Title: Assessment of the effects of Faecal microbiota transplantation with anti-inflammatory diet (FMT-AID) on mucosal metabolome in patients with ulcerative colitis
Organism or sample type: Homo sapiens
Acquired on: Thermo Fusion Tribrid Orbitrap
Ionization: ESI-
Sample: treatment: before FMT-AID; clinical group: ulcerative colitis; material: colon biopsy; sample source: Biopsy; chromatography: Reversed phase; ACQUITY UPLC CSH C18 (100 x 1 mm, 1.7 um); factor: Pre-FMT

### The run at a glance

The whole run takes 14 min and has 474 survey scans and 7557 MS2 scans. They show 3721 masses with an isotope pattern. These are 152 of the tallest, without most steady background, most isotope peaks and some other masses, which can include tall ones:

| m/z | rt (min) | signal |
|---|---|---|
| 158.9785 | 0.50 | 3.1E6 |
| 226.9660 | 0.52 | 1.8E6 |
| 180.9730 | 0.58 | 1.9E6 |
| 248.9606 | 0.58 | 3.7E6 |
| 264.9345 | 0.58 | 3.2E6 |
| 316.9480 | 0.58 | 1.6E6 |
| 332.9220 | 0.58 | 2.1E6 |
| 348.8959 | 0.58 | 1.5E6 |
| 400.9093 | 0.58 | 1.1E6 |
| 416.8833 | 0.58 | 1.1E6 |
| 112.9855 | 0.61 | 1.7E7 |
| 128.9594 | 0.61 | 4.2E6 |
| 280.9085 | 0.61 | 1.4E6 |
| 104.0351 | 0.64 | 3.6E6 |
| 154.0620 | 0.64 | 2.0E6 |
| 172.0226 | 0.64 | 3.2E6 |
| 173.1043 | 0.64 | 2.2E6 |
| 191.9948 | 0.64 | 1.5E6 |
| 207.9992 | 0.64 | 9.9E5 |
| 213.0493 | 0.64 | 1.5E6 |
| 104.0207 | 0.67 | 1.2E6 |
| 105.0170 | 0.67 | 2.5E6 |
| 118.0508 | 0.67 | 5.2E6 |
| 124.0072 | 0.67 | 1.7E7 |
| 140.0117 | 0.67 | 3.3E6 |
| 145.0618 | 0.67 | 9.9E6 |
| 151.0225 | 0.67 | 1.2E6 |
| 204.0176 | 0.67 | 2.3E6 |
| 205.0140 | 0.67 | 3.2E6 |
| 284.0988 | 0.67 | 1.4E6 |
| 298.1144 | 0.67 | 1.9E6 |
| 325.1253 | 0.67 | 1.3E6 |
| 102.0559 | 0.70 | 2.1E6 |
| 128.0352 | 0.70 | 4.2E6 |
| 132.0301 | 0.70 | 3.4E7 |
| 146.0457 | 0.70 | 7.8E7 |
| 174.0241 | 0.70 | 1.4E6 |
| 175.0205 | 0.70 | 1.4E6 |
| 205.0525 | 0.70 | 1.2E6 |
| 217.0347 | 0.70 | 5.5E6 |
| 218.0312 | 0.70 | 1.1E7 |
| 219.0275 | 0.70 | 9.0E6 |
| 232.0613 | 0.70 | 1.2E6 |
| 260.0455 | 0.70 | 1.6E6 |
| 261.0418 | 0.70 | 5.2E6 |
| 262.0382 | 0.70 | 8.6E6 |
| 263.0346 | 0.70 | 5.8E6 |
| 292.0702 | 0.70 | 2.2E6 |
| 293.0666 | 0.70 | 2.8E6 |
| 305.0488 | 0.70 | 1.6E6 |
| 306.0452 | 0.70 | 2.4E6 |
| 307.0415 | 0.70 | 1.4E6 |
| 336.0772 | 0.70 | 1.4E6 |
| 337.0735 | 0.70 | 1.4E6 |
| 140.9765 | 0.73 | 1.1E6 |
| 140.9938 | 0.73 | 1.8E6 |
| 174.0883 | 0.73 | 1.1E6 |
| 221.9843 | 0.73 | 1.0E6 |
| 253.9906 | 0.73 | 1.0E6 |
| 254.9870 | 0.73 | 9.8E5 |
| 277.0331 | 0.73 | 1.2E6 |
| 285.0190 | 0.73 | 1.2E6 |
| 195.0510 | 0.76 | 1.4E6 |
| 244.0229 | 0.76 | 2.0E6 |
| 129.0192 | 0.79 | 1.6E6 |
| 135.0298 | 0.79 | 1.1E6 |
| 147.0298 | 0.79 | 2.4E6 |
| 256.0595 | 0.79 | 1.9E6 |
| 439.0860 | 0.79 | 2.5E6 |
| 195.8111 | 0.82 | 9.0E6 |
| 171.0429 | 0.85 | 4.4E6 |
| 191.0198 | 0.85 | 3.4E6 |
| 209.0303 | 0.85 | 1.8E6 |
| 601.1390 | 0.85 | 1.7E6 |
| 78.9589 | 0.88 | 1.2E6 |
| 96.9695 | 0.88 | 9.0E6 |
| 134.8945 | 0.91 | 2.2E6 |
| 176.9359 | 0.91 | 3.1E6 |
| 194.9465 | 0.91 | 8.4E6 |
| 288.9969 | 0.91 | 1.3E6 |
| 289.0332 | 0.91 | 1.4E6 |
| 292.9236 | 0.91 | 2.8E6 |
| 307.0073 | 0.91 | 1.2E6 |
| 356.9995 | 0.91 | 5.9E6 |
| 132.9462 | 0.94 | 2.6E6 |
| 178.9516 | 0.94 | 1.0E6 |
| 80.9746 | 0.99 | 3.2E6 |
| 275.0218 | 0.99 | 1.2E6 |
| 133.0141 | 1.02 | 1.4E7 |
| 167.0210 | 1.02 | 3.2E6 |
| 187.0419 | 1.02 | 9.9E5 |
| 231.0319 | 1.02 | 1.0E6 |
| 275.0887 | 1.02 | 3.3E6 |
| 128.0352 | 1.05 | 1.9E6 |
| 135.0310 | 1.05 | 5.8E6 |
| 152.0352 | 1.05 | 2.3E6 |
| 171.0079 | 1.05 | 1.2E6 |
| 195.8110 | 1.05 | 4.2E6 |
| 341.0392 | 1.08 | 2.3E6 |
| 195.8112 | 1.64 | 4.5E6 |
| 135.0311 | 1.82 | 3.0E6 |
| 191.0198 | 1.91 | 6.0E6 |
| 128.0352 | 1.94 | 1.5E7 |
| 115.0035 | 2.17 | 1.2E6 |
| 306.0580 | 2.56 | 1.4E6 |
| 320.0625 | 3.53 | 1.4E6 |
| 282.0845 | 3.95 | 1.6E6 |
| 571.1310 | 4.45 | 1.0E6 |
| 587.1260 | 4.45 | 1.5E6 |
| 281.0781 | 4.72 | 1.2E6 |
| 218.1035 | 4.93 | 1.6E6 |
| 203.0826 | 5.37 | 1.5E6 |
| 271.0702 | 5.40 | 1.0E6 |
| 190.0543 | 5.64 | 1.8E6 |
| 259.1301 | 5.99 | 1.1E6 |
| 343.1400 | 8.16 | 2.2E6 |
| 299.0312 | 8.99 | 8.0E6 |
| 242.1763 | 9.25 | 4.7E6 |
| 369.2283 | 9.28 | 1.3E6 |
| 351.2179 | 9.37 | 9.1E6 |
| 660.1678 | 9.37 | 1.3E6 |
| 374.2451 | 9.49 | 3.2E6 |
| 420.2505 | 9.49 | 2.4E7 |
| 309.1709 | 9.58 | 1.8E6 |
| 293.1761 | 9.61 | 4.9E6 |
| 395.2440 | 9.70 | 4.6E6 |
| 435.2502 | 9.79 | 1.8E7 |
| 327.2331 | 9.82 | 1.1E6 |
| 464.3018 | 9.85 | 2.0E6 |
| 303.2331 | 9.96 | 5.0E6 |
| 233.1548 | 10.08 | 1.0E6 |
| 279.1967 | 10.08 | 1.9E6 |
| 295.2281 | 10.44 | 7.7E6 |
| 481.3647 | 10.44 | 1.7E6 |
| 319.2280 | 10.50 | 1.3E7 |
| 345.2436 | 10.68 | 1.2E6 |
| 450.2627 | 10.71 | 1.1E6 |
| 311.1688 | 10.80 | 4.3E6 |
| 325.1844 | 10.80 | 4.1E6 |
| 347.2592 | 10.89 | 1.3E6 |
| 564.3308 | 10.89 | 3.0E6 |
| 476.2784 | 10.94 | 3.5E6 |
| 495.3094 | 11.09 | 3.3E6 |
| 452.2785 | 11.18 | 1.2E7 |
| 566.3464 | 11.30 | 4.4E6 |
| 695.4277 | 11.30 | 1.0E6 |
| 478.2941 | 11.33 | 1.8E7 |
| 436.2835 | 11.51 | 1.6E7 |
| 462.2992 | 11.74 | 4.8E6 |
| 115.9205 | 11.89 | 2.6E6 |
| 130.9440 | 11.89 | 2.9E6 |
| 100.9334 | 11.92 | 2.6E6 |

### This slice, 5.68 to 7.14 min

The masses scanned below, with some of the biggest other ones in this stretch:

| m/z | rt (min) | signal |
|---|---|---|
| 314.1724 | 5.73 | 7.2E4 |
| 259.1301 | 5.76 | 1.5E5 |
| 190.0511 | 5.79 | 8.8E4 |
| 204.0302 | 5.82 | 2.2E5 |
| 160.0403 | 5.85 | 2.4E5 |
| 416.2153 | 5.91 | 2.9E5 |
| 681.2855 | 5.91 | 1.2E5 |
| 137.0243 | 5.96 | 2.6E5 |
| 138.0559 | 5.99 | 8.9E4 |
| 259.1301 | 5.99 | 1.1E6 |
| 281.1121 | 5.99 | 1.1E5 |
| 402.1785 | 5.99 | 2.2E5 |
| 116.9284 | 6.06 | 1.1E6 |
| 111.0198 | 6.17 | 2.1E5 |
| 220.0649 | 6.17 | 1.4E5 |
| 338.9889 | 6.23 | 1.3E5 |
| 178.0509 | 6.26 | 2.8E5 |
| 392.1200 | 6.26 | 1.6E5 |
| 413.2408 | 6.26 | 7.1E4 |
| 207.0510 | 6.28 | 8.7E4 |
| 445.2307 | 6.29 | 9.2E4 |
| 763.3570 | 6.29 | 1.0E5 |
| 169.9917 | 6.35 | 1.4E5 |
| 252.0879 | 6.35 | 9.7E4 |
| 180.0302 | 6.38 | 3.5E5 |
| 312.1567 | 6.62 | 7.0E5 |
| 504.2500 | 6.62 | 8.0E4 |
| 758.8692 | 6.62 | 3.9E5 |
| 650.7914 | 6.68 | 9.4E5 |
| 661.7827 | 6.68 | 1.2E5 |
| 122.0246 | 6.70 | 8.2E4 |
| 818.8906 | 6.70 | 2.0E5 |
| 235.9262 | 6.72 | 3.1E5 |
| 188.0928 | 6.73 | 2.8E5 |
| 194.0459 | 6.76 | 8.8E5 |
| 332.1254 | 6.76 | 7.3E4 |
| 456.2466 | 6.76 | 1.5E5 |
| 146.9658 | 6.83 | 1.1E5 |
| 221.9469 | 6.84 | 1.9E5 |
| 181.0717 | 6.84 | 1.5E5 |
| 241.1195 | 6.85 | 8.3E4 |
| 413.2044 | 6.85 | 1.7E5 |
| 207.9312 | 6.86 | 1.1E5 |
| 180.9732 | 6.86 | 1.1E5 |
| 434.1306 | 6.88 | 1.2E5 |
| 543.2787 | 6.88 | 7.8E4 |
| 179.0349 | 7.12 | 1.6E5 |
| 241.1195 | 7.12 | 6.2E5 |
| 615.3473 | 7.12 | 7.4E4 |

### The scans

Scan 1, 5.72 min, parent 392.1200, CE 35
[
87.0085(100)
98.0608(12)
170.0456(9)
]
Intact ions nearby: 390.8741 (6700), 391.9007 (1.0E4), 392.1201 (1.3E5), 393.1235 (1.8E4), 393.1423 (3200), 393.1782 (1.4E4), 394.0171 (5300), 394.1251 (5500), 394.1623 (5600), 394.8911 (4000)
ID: Assigned ions: 170.0456 C7H8NO4-, 98.0608 C5H8NO-, 87.0085 C3H3O3-. C15H22NO11-; most likely C15H23NO11 as [M-H]-. No structure assigned. Likely class: Organooxygen compounds.
Chance of each structure for C15H23NO11 [M-H]-: CC(=O)NC1C(O)CC(O)(C(=O)O)OC1C(O)C(COC(C)=O)OC(C)=O (0.18); CC(=O)NC1C(O)CC(O)(C(=O)O)OC1C(OC(C)=O)C(O)COC(C)=O (0.12); CC(=O)NC(C(O)CC(=O)C(=O)O)C(O)C(OC(C)=O)C(O)COC(C)=O (0.03); none of these (0.67)

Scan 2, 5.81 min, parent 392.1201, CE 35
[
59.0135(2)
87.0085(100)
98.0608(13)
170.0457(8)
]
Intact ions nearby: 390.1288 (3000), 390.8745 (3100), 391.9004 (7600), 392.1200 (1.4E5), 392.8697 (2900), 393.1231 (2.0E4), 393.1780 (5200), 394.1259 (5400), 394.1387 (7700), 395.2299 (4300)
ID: C15H22NO11-; most likely C15H23NO11 as [M-H]-. No structure assigned. Likely class: Organooxygen compounds.
Chance of each structure for C15H23NO11 [M-H]-: CC(=O)NC1C(O)CC(O)(C(=O)O)OC1C(O)C(COC(C)=O)OC(C)=O (0.18); CC(=O)NC1C(O)CC(O)(C(=O)O)OC1C(OC(C)=O)C(O)COC(C)=O (0.12); CC(=O)NC(C(O)CC(=O)C(=O)O)C(O)C(OC(C)=O)C(O)COC(C)=O (0.03); none of these (0.67)

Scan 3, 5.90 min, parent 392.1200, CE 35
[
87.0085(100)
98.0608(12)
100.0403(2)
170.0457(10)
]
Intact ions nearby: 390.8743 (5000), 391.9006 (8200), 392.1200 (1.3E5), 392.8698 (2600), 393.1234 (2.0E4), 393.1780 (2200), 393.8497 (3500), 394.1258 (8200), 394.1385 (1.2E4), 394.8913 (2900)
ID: C15H22NO11-; most likely C15H23NO11 as [M-H]-. No structure assigned. Likely class: Organooxygen compounds.
Chance of each structure for C15H23NO11 [M-H]-: CC(=O)NC1C(O)CC(O)(C(=O)O)OC1C(O)C(COC(C)=O)OC(C)=O (0.18); CC(=O)NC1C(O)CC(O)(C(=O)O)OC1C(OC(C)=O)C(O)COC(C)=O (0.12); CC(=O)NC(C(O)CC(=O)C(=O)O)C(O)C(OC(C)=O)C(O)COC(C)=O (0.03); none of these (0.67)

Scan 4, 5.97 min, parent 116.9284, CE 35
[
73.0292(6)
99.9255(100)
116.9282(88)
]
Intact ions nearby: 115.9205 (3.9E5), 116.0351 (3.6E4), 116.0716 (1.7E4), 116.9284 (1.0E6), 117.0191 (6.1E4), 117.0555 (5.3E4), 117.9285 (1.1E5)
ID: Likely inorganic or metal-containing ion.

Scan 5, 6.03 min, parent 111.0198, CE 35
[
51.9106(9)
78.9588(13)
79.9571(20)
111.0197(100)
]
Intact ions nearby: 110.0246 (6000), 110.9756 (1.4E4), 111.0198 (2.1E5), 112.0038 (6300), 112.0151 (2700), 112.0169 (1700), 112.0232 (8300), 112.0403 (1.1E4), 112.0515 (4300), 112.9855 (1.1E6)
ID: Tentative composition C4H3N2O2-. This scan alone may not settle the call.

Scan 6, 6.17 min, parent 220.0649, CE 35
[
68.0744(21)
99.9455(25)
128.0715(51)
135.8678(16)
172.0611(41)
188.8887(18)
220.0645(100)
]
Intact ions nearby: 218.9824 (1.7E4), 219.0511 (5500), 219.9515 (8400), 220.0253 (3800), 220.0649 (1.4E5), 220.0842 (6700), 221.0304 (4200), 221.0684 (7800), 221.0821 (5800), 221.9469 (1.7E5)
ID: Peaks explained: 172.0611 C7H10NO4-, 128.0715 C6H10NO2-. C8H14NO4S-; most likely C8H15NO4S as [M-H]-. No structure assigned. Likely class: Carboxylic acids and derivatives.

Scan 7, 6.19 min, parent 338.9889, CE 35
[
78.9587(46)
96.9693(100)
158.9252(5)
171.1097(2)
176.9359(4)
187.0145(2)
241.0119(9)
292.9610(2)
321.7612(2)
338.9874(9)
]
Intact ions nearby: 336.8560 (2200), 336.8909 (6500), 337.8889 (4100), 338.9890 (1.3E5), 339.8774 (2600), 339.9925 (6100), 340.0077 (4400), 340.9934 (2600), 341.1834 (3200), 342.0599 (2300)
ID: C6H13O12P2-; most likely C6H14O12P2 as [M-H]-. No structure assigned. Likely class: Organooxygen compounds.

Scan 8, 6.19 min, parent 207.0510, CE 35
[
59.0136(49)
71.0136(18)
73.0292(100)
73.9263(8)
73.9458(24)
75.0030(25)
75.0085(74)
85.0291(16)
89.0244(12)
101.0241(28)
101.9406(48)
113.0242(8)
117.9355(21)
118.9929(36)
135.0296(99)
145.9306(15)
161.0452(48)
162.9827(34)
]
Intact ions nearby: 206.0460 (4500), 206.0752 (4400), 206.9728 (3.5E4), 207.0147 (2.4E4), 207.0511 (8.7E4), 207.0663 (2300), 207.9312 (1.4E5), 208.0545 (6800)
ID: Ion formula C7H11O7-; adduct and structure open.

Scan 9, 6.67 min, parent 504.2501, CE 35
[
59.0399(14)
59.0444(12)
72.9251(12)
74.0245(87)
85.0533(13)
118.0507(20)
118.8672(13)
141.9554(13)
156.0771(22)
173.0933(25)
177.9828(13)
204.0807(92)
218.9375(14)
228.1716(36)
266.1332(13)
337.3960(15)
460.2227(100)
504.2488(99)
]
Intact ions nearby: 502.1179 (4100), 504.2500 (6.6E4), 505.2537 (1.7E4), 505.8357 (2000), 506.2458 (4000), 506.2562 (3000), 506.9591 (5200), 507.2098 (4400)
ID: No formula scored well. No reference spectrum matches.

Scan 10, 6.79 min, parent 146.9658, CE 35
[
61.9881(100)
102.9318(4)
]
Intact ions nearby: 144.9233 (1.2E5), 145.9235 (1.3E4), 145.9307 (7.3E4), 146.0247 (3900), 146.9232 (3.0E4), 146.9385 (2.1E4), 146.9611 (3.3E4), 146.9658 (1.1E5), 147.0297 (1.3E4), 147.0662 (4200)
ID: Likely inorganic or metal-containing ion. This scan alone may not settle the call. The spectrum may be mixed.

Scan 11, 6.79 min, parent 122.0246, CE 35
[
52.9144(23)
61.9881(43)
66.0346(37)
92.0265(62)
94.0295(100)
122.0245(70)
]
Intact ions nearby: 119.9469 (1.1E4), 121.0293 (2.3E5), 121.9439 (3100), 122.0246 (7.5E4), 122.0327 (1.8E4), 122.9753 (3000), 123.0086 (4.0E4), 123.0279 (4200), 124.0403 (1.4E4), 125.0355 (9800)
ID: Mass differences fit CO to 94.0295. Tentative composition C6H4NO2-.

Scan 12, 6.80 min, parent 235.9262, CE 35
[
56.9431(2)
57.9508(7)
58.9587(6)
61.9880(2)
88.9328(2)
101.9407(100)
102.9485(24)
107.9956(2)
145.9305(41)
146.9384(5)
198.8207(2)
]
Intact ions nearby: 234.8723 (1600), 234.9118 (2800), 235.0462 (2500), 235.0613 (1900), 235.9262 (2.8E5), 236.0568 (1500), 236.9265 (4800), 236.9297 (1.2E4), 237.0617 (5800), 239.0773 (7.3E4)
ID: Likely inorganic or metal-containing ion.

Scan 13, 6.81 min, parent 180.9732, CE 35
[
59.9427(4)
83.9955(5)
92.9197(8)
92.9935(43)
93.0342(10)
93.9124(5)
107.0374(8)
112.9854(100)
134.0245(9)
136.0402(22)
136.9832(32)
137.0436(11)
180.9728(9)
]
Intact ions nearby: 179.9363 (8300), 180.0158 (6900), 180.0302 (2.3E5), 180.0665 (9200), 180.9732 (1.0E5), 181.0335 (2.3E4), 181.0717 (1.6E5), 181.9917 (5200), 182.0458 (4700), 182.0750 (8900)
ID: Mass differences fit CO2 to 136.9832. [M-H+HCOONa]- of C2HF3O2, probably Trifluoroacetic acid, O=C(O)C(F)(F)F. Another ion of the same compound would help confirm this. The spectrum may be mixed.

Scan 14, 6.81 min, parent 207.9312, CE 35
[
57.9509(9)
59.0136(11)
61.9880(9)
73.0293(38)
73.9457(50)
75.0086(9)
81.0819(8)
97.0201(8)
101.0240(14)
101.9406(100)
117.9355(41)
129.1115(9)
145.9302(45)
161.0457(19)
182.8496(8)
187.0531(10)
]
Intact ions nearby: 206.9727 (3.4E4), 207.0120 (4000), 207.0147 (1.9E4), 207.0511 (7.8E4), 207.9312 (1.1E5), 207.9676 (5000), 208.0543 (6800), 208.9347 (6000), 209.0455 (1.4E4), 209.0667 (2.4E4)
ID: Likely inorganic or metal-containing ion.

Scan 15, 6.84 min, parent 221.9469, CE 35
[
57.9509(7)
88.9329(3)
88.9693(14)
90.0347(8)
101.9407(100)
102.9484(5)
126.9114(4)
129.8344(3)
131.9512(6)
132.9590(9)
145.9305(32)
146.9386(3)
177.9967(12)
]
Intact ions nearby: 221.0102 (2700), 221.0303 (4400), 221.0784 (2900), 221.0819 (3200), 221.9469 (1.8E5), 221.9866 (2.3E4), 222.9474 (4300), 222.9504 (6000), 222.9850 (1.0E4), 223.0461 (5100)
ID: Likely inorganic or metal-containing ion.

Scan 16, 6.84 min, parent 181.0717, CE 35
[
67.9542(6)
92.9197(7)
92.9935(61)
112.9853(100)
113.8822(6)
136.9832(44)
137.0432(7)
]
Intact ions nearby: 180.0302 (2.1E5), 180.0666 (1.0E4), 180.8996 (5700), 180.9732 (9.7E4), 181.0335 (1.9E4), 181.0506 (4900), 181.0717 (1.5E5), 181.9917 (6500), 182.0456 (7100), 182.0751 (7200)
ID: Tentative composition C6H13O6-. Much of the strong signal is not assigned to this ion.

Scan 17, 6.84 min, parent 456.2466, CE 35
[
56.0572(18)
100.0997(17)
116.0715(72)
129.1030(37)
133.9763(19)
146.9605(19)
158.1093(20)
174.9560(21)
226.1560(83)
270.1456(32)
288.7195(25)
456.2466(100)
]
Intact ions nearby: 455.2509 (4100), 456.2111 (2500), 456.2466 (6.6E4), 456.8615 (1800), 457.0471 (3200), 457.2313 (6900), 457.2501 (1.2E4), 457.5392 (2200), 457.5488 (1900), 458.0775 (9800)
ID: C20H34N5O7-; most likely C20H35N5O7 as [M-H]-. No structure assigned. This scan alone may not settle the call.

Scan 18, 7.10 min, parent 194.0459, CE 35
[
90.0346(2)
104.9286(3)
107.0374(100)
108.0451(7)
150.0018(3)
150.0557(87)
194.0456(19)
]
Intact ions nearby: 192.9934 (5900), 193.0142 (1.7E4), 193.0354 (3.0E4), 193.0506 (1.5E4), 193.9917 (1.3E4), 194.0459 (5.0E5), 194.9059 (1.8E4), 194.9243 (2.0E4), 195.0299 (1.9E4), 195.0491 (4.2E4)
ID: Ion formula C9H8NO4-; adduct and structure open. Likely class: Benzene and substituted derivatives.

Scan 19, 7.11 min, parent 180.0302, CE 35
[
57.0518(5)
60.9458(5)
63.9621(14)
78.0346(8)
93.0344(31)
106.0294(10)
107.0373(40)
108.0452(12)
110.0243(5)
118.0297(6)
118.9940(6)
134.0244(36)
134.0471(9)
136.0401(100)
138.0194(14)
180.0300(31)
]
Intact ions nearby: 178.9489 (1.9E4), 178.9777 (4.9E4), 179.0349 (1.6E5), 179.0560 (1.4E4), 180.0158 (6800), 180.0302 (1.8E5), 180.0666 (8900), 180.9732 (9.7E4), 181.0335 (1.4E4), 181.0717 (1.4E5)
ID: Assigned ions: 138.0194 C6H4NO3-, 136.0401 C7H6NO2-, 134.0244 C7H4NO2-, 108.0452 C6H6NO-, 106.0294 C6H4NO-, 93.0344 C6H5O-. Ion formula C8H6NO4-; adduct and structure open.

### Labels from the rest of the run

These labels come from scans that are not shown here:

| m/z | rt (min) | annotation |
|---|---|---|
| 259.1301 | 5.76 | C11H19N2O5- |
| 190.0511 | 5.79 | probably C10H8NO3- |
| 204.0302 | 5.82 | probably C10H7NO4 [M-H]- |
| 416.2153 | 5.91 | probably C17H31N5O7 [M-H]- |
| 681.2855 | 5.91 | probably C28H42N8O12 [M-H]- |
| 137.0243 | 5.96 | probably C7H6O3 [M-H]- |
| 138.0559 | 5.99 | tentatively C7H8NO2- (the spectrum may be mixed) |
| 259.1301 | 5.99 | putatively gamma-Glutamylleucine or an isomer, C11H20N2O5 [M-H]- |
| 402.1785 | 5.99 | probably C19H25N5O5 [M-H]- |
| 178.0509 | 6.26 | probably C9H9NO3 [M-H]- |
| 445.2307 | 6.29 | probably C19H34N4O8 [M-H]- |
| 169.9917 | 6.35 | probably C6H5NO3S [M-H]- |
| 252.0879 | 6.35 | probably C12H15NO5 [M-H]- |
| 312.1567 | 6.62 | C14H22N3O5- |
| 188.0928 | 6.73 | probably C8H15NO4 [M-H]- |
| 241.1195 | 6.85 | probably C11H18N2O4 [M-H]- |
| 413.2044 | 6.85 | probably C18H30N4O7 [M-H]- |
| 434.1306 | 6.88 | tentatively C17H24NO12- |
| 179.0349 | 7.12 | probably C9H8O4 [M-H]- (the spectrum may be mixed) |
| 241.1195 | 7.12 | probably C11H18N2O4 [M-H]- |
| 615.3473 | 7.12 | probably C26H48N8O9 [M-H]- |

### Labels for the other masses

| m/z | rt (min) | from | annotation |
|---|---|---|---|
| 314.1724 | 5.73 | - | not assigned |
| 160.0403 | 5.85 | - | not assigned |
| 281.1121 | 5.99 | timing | probably [M+Na-2H]- of the molecule that gives 259.1301 (putatively gamma-Glutamylleucine or an isomer) |
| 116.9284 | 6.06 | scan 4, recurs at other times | probably an inorganic or metal-containing ion (perhaps background, or a peak's tail) |
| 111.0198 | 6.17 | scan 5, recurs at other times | tentatively C4H3N2O2- (perhaps background, or a peak's tail) |
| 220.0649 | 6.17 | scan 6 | probably C8H15NO4S [M-H]- |
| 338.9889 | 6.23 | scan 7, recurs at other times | probably C6H14O12P2 [M-H]- (perhaps background, or a peak's tail) |
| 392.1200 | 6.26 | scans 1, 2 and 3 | probably C15H23NO11 [M-H]- |
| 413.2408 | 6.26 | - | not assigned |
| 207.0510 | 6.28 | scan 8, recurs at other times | C7H11O7- (perhaps background, or a peak's tail) |
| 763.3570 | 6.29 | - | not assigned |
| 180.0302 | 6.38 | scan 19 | C8H6NO4- |
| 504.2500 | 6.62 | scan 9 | not assigned |
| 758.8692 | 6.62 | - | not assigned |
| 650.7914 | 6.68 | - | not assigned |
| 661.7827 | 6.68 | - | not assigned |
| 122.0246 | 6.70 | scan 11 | tentatively C6H4NO2- |
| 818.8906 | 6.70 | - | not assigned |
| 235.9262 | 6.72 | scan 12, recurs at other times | probably an inorganic or metal-containing ion (perhaps background, or a peak's tail) |
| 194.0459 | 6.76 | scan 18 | C9H8NO4- |
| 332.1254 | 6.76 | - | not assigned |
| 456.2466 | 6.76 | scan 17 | probably C20H35N5O7 [M-H]- |
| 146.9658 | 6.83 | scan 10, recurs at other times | probably an inorganic or metal-containing ion (perhaps background, or a peak's tail) |
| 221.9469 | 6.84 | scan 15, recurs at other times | probably an inorganic or metal-containing ion (perhaps background, or a peak's tail) |
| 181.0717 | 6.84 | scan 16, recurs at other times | tentatively C6H13O6- (the spectrum may be mixed) (perhaps background, or a peak's tail) |
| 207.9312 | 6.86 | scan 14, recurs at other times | probably an inorganic or metal-containing ion (perhaps background, or a peak's tail) |
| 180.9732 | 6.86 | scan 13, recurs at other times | likely Trifluoroacetic acid, C2HF3O2 [M-H+HCOONa]- (the spectrum may be mixed), usually a lab contaminant (perhaps background, or a peak's tail) |
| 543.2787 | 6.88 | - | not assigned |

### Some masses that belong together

- At 5.99 min, 2 masses probably come from one molecule, putatively gamma-Glutamylleucine or an isomer (C11H20N2O5): 259.1301 [M-H]- and 281.1121 [M+Na-2H]-.